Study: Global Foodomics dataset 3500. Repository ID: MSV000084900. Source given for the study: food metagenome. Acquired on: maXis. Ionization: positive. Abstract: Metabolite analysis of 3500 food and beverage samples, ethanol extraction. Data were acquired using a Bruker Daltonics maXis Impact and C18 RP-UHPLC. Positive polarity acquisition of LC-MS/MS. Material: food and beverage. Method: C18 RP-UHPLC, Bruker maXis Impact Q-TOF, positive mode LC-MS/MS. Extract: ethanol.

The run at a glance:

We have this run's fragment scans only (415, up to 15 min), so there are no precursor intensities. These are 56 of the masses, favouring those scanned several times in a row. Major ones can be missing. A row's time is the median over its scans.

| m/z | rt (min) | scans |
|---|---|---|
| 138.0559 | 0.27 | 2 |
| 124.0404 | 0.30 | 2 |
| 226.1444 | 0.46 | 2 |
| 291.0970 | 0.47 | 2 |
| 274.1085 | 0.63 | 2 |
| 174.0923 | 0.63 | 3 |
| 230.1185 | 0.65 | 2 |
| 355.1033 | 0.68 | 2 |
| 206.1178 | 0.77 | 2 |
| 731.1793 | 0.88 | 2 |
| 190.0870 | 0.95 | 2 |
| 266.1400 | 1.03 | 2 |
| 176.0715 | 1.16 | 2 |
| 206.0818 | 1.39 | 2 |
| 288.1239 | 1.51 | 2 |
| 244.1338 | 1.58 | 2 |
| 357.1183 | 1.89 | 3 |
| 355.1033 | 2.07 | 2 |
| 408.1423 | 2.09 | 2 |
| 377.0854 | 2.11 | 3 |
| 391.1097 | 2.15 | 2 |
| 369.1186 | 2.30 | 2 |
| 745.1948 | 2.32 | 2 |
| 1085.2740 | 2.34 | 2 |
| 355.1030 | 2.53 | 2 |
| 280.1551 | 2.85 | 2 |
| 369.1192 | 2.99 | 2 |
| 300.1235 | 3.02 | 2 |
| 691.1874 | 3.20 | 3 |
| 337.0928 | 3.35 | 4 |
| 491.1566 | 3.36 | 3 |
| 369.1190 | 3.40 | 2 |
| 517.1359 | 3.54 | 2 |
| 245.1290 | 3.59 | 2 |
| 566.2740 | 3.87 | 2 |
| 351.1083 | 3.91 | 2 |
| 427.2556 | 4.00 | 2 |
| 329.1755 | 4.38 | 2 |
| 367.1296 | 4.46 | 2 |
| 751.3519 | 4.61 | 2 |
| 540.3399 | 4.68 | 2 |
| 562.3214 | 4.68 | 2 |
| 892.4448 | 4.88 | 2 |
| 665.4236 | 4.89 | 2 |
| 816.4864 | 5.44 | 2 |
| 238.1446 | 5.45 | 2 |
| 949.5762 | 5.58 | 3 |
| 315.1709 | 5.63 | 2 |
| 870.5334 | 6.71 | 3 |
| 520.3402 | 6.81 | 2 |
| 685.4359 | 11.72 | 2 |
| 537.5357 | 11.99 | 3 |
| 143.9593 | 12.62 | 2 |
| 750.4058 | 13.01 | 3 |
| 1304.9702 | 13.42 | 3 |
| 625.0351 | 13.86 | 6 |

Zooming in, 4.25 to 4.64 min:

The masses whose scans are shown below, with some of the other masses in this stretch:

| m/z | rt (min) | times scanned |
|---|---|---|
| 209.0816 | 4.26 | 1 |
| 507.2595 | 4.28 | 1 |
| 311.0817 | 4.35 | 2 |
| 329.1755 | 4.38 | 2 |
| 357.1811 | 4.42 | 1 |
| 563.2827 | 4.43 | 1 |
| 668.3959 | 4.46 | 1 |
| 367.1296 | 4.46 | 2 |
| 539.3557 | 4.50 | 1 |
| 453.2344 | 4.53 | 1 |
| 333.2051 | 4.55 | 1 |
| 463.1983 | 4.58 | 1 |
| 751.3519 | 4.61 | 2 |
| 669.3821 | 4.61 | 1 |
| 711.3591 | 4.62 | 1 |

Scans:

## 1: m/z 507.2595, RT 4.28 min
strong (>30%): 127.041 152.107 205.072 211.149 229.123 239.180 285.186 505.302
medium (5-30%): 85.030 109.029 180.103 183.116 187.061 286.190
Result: C27H39O9+; most likely C27H38O9 as [M+H]+. No structure assigned.
Peaks:
- 85.030: C4H5O2+
- 109.029: C6H5O2+
- 187.061: C8H11O5+
- 205.072: C8H13O6+
- 211.149: C16H19+
- 229.123: C15H17O2+
- 239.180: C18H23+
- 285.186: C19H25O2+

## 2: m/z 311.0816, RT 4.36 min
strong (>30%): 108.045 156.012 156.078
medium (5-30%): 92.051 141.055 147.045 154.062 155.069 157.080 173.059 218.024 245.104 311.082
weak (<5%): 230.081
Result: Likely Sulfadimethoxine, COc1cc(NS(=O)(=O)c2ccc(N)cc2)nc(OC)n1 (C12H14N4O4S, [M+H]+). Likely class: Benzene and substituted derivatives.
Chance of each structure for C12H14N4O4S [M+H]+:
- Sulfadimethoxine, COc1cc(NS(=O)(=O)c2ccc(N)cc2)nc(OC)n1 (0.78)
- sulphamoprine, COc1cc(OC)nc(NS(=O)(=O)c2ccc(N)cc2)n1 (0.09)
- Sulfadoxine, COc1ncnc(NS(=O)(=O)c2ccc(N)cc2)c1OC (0.05)
- other (0.08)
Peaks:
- 108.045: C6H6NO+
- 141.055: C7H9O3+
- 147.045: C9H7O2+
- 154.062: C6H8N3O2+
- 156.012: C6H6NO2S+
- 156.078: C6H10N3O2+
- 173.059: C9H7N3O+•
- 218.024: C6H8N3O4S+ loss of C6H7N
- 245.104: C12H13N4O2+ loss of H2O2S
- 311.082: precursor

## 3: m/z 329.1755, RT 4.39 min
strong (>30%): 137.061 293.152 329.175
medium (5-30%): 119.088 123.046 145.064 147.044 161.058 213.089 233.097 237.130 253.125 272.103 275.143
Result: The ion is C20H25O4+. A better scan would help confirm this.

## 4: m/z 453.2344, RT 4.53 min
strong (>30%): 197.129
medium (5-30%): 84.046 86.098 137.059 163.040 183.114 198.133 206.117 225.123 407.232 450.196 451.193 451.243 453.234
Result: Tentative composition C21H33N4O7+.
Peaks:
- 84.046: C4H6NO+
- 163.040: C9H7O3+
- 183.114: C9H15N2O2+
- 197.129: C10H17N2O2+
- 407.232: C20H31N4O5+ loss of CH2O2
- 453.234: precursor

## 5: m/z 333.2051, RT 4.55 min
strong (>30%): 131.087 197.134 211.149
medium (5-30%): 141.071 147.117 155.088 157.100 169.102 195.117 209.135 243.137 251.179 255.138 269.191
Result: Low-mass fragments fit 147.117 C11H15+.

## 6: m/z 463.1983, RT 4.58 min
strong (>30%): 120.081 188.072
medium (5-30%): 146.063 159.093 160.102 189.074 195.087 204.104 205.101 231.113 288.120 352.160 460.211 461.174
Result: Tentative composition C25H27N4O5+.
Chance of each structure for C25H26N4O5 [M+H]+:
- O=C(CCC1NC(=O)C(Cc2ccccc2)NC1=O)NC(Cc1c[nH]c2ccccc12)C(=O)O (0.13)
- CC(O)C(=O)NC(Cc1c[nH]c2ccccc12)C(=O)NC(Cc1c[nH]c2ccccc12)C(=O)O (in silico) (0.06)
- other (0.81)
Peaks:
- 120.081: C8H10N+
- 159.093: C10H11N2+
- 188.072: C11H10NO2+
- 204.104: C12H14NO2+

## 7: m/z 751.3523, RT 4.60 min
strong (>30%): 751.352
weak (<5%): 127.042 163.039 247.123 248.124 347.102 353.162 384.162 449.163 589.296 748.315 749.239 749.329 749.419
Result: Tentative composition C36H56NaO15+. A better scan would help confirm this.

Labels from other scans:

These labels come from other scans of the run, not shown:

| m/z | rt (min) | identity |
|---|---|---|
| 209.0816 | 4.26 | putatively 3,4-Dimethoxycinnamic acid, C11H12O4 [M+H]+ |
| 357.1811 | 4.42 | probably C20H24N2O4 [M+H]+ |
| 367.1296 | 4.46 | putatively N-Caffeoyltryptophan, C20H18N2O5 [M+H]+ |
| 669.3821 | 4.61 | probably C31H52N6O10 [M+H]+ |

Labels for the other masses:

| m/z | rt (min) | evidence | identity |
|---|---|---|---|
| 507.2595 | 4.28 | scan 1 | probably C27H38O9 [M+H]+ |
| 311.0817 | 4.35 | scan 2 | likely Sulfadimethoxine, C12H14N4O4S [M+H]+, often an added standard |
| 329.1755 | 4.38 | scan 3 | probably C20H25O4+ |
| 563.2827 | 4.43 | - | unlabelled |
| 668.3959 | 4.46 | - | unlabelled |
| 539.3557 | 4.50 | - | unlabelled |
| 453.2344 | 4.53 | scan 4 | tentatively C21H33N4O7+ |
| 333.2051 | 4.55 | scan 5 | unlabelled |
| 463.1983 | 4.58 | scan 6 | tentatively C25H27N4O5+ |
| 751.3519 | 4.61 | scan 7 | tentatively C36H56NaO15+ |
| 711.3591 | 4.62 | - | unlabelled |